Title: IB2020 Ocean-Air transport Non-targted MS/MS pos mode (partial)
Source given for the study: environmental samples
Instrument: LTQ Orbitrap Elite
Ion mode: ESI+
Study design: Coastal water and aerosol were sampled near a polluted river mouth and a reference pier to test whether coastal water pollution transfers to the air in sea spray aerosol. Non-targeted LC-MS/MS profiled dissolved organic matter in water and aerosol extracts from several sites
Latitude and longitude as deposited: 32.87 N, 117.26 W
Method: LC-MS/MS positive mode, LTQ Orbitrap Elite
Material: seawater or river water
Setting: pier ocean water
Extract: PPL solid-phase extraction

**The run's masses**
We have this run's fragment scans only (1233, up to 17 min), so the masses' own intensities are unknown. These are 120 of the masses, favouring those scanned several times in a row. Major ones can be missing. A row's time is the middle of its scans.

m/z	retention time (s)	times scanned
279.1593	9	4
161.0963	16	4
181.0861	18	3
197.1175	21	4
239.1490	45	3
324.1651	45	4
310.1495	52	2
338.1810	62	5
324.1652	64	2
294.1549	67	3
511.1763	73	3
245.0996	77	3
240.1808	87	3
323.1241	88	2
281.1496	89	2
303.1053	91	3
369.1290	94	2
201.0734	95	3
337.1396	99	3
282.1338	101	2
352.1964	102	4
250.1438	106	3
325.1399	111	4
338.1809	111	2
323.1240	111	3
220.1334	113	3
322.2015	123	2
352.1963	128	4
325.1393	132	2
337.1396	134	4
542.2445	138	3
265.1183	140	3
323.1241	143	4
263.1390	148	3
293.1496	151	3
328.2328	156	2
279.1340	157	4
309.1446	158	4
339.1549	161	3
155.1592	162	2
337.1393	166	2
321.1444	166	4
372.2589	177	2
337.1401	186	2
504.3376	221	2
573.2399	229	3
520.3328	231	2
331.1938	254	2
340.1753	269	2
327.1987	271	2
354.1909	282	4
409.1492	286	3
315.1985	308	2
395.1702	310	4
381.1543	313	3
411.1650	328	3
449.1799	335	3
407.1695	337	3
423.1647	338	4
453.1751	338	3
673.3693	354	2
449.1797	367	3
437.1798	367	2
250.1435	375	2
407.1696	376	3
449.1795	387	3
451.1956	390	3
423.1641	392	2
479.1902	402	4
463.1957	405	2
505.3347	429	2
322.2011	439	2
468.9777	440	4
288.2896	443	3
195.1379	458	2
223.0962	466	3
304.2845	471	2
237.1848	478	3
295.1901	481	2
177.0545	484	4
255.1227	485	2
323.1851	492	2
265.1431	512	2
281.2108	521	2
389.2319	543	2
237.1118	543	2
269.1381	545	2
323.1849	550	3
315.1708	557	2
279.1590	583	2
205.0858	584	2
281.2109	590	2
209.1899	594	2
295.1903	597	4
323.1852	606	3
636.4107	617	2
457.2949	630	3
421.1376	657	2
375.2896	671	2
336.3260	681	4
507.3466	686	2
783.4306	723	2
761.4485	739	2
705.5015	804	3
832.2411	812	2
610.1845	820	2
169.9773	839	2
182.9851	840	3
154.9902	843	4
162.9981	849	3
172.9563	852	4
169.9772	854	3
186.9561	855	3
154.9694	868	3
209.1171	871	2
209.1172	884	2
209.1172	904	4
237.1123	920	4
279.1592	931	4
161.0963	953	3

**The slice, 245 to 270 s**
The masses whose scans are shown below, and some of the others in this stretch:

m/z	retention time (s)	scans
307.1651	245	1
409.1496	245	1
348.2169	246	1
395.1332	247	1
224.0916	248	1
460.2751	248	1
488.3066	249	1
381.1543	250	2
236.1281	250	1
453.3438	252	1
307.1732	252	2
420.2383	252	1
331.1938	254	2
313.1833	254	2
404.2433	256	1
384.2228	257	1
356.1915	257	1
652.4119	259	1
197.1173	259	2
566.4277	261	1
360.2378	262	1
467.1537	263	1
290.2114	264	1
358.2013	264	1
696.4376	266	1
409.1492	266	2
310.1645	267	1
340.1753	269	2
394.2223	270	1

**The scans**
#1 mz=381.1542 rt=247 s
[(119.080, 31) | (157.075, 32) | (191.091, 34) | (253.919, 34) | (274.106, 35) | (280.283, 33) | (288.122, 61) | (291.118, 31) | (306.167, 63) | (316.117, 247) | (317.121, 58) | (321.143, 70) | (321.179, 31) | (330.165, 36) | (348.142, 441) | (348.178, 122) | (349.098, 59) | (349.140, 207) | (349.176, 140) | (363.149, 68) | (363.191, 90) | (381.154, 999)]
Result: Ion formula probably C19H25O8+. A better scan would help confirm this.

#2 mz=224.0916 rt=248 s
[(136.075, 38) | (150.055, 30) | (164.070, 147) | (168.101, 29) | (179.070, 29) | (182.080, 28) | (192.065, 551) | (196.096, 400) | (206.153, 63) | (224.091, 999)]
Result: Composition C11H14NO4+; not identified further.

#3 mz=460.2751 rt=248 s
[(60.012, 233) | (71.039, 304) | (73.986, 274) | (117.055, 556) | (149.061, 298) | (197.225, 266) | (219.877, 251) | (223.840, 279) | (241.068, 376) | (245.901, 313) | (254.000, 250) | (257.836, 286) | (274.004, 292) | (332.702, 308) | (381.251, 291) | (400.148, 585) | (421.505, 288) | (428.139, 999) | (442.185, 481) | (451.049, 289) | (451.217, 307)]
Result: Composition C19H42NO11+; not identified further. A better scan would help confirm this.

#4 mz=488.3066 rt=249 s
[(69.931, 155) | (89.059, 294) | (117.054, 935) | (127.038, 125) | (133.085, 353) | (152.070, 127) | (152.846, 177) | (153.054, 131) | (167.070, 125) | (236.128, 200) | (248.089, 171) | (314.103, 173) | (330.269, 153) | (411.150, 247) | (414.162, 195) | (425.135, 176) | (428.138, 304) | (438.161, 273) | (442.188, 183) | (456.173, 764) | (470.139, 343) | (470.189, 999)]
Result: Composition C21H46NO11+; not identified further. A better scan would help confirm this.

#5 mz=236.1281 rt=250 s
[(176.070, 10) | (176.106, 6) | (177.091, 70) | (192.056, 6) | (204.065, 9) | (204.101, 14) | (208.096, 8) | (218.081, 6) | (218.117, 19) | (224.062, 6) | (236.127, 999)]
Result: Composition C13H18NO3+; not identified further.

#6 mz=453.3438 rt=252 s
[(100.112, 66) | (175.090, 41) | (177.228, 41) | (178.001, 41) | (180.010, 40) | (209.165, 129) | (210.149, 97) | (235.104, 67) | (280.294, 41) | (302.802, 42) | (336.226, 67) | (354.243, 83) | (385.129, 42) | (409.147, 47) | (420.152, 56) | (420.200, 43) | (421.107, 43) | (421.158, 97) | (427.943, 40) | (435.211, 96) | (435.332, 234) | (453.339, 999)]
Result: Neutral losses: H2O to 435.332. Composition C24H45N4O4+; not identified further. A better scan would help confirm this.

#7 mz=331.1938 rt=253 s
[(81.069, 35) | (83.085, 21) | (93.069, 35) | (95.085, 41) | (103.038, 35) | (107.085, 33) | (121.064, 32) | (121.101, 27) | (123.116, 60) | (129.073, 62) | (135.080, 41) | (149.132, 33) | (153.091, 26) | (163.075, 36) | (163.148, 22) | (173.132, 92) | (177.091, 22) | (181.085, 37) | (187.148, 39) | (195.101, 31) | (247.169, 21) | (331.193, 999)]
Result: Small ions: 173.132 C13H17+, 123.116 C9H15+, 103.038 C4H7O3+, 95.085 C7H11+, 81.069 C6H9+. Candidate ion formulas, none certain: C17H31O4S+ 0.70. The first would be C17H30O4S as [M+H]+.

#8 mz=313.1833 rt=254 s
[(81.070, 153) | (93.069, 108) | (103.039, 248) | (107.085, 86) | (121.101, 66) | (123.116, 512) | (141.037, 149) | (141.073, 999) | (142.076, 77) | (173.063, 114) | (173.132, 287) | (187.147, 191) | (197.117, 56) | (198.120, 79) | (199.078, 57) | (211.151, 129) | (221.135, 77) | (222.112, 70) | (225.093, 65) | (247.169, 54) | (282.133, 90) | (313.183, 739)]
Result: Small ions: 123.116 C9H15+, 107.085 C8H11+, 103.039 C4H7O3+, 93.069 C7H9+, 81.070 C6H9+. Candidate ion formulas, none certain: C17H29O3S+ 0.79.

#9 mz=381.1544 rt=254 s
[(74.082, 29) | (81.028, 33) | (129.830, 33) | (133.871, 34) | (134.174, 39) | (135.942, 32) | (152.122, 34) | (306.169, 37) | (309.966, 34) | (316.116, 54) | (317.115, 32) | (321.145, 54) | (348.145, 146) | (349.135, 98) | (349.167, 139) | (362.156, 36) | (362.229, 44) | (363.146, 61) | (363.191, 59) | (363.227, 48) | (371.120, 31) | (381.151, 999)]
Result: Composition C19H25O8+; not identified further. A better scan would help confirm this.

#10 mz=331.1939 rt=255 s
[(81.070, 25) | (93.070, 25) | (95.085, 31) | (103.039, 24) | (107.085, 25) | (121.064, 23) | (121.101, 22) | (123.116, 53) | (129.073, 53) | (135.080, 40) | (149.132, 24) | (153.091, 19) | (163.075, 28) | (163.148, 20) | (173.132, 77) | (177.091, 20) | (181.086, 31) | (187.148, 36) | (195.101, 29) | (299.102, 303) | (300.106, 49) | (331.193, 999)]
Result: Small ions: 173.132 C13H17+, 123.116 C9H15+, 95.085 C7H11+, 93.070 C7H9+, 81.070 C6H9+.

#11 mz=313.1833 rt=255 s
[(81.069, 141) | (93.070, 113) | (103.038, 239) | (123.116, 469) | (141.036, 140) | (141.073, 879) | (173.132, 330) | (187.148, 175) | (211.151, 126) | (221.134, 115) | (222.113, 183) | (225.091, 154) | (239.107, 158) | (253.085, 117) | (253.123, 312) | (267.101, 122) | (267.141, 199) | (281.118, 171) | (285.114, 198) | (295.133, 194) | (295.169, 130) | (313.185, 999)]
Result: Neutral losses: C2H6O to 267.141. Small ions: 123.116 C9H15+, 103.038 C4H7O3+, 93.070 C7H9+, 81.069 C6H9+.

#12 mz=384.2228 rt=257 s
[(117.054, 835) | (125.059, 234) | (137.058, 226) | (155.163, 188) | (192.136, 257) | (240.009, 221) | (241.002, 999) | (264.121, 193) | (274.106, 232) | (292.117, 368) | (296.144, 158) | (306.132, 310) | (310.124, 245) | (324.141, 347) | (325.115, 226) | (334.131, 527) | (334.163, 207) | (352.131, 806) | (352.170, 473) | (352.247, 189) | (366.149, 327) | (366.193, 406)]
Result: Small ions: 125.059 C7H9O2+, 117.054 C5H9O3+.

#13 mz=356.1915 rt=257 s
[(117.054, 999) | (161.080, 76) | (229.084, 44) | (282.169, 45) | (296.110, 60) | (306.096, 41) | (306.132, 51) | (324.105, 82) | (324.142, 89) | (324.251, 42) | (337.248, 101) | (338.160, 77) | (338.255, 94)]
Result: [M+NH4]+ of C14H26O9; best candidate, uncertain: COC(=O)COCCOCCOCCOCCOCC(=O)OC. A better scan would help confirm this.
Candidates for C14H26O9 [M+NH4]+, with the chance of each:
  0.58 COC(=O)COCCOCCOCCOCCOCC(=O)OC
  0.08 O=C(O)CCOCCOCCOCCOCCOCCC(=O)O
  0.34 something else

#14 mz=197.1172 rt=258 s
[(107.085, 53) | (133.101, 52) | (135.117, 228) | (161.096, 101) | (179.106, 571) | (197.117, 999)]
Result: The precursor loses H2O (water) to 179.106, H4O2 (two waters) to 161.096. Loliolide, C11H16O3, [M+H]+, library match (level 2). SMILES CC1(C)CC(O)CC2(C)OC(=O)C=C12

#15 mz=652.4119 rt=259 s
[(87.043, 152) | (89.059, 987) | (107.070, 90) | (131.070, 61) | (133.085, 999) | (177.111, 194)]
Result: C28H58O15, [M+NH4]+: HO-PEG14-OH or an isomer (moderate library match). OCCOCCOCCOCCOCCOCCOCCOCCOCCOCCOCCOCCOCCOCCO

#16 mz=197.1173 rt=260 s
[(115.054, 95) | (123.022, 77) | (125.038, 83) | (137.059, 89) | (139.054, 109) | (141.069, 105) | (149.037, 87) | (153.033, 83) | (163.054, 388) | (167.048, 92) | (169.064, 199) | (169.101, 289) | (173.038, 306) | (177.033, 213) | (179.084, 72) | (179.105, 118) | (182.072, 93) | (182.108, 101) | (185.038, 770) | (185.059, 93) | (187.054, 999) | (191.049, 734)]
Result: Neutral losses: H2O to 179.105. Composition C11H17O3+; not identified further. A better scan would help confirm this.

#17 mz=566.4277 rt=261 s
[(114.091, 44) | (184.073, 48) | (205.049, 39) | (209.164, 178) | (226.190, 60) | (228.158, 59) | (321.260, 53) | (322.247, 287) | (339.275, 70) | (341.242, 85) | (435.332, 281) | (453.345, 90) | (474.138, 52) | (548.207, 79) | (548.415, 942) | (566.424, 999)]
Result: Neutral losses: H2O to 548.415. [M+H]+ of C30H55N5O5; best candidate, uncertain: O=C1CCCCCNC(=O)CCCCCNC(=O)CCCCCNC(=O)CCCCCNC(=O)CCCCCN1.
Candidates for C30H55N5O5 [M+H]+, with the chance of each:
  0.61 O=C1CCCCCNC(=O)CCCCCNC(=O)CCCCCNC(=O)CCCCCNC(=O)CCCCCN1
  0.39 something else

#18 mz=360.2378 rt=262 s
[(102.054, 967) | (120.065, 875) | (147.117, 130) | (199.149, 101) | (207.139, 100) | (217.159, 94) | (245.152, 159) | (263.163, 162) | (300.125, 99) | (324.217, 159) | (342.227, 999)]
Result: Peaks explained: 342.227 C18H32NO5+, 263.163 C16H23O3+, 245.152 C16H21O2+, 147.117 C11H15+, 120.065 C4H10NO3+, 102.054 C4H8NO2+. C18H34NO6+; most likely C18H33NO6 as [M+H]+. No structure assigned.
Candidates for C18H33NO6 [M+H]+, with the chance of each:
  0.11 CC(O)C(NC(=O)CCCCCCCCCCCCC(=O)O)C(=O)O (in silico)
  0.89 something else

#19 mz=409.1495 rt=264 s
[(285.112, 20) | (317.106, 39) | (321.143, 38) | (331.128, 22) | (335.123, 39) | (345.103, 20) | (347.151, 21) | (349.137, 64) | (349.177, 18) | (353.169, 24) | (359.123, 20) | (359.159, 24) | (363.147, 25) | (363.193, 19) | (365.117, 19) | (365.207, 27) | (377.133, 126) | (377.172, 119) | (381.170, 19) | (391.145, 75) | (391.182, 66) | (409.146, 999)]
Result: Composition C20H25O9+; not identified further. A better scan would help confirm this.

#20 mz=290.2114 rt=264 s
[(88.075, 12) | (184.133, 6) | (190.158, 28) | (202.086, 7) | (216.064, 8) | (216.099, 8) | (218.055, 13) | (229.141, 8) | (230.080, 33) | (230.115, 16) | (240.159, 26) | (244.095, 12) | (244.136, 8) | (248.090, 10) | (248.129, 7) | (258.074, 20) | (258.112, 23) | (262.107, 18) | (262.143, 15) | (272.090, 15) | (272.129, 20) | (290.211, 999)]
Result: Composition C18H28NO2+; not identified further. A better scan would help confirm this.

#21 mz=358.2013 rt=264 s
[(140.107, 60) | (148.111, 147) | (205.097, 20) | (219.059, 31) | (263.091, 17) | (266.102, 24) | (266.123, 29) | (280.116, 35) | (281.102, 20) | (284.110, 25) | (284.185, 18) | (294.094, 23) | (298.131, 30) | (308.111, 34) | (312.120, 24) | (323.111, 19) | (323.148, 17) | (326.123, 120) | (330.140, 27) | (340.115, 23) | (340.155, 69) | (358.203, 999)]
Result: Small ions: 148.111 C10H14N+, 140.107 C8H14NO+.

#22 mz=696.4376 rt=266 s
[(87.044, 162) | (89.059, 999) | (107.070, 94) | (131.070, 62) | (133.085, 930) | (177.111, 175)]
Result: Fragments: 133.085 C6H13O3+, 89.059 C4H9O2+. Likely HO-PEG15-OH, OCCOCCOCCOCCOCCOCCOCCOCCOCCOCCOCCOCCOCCOCCOCCO (C30H62O16, [M+NH4]+). Class: Organooxygen compounds.
Candidates for C30H62O16 [M+NH4]+, with the chance of each:
  0.89 HO-PEG15-OH, OCCOCCOCCOCCOCCOCCOCCOCCOCCOCCOCCOCCOCCOCCOCCO
  0.11 something else

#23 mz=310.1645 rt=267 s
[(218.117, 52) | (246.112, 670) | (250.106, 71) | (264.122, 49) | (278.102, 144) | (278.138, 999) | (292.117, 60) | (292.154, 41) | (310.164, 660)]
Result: Composition C16H24NO5+; not identified further.

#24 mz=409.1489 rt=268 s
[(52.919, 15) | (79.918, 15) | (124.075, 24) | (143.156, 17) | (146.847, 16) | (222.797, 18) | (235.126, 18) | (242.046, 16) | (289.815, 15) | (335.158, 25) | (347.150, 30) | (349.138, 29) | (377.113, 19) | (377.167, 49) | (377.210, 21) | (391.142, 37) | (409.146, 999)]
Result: Composition C20H25O9+; not identified further. A better scan would help confirm this.

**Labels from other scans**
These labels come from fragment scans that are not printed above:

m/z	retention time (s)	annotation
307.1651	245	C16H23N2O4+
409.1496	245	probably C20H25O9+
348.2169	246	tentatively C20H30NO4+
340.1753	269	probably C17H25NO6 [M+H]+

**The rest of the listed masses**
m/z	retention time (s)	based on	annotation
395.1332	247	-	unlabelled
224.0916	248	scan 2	C11H14NO4+
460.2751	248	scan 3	probably C19H42NO11+
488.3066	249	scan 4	probably C21H46NO11+
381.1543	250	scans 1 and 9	tentatively C19H25O8+
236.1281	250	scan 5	C13H18NO3+
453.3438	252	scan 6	probably C24H45N4O4+
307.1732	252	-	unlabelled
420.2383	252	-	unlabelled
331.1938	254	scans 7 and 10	unlabelled
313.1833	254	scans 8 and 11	unlabelled
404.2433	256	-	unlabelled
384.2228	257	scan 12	unlabelled
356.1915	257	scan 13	tentatively COC(=O)COCCOCCOCCOCCOCC(=O)OC, C14H26O9 [M+NH4]+, usually a lab contaminant
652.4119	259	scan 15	tentatively HO-PEG14-OH or an isomer, C28H58O15 [M+NH4]+, usually a lab contaminant
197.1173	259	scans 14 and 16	putatively Loliolide, C11H16O3 [M+H]+
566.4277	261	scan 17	tentatively O=C1CCCCCNC(=O)CCCCCNC(=O)CCCCCNC(=O)CCCCCNC(=O)CCCCCN1, C30H55N5O5 [M+H]+, usually a lab contaminant
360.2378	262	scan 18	probably C18H33NO6 [M+H]+
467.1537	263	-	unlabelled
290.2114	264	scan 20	probably C18H28NO2+
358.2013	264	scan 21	unlabelled
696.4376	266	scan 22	likely HO-PEG15-OH, C30H62O16 [M+NH4]+, usually a lab contaminant
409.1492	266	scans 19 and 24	probably C20H25O9+
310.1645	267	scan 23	C16H24NO5+
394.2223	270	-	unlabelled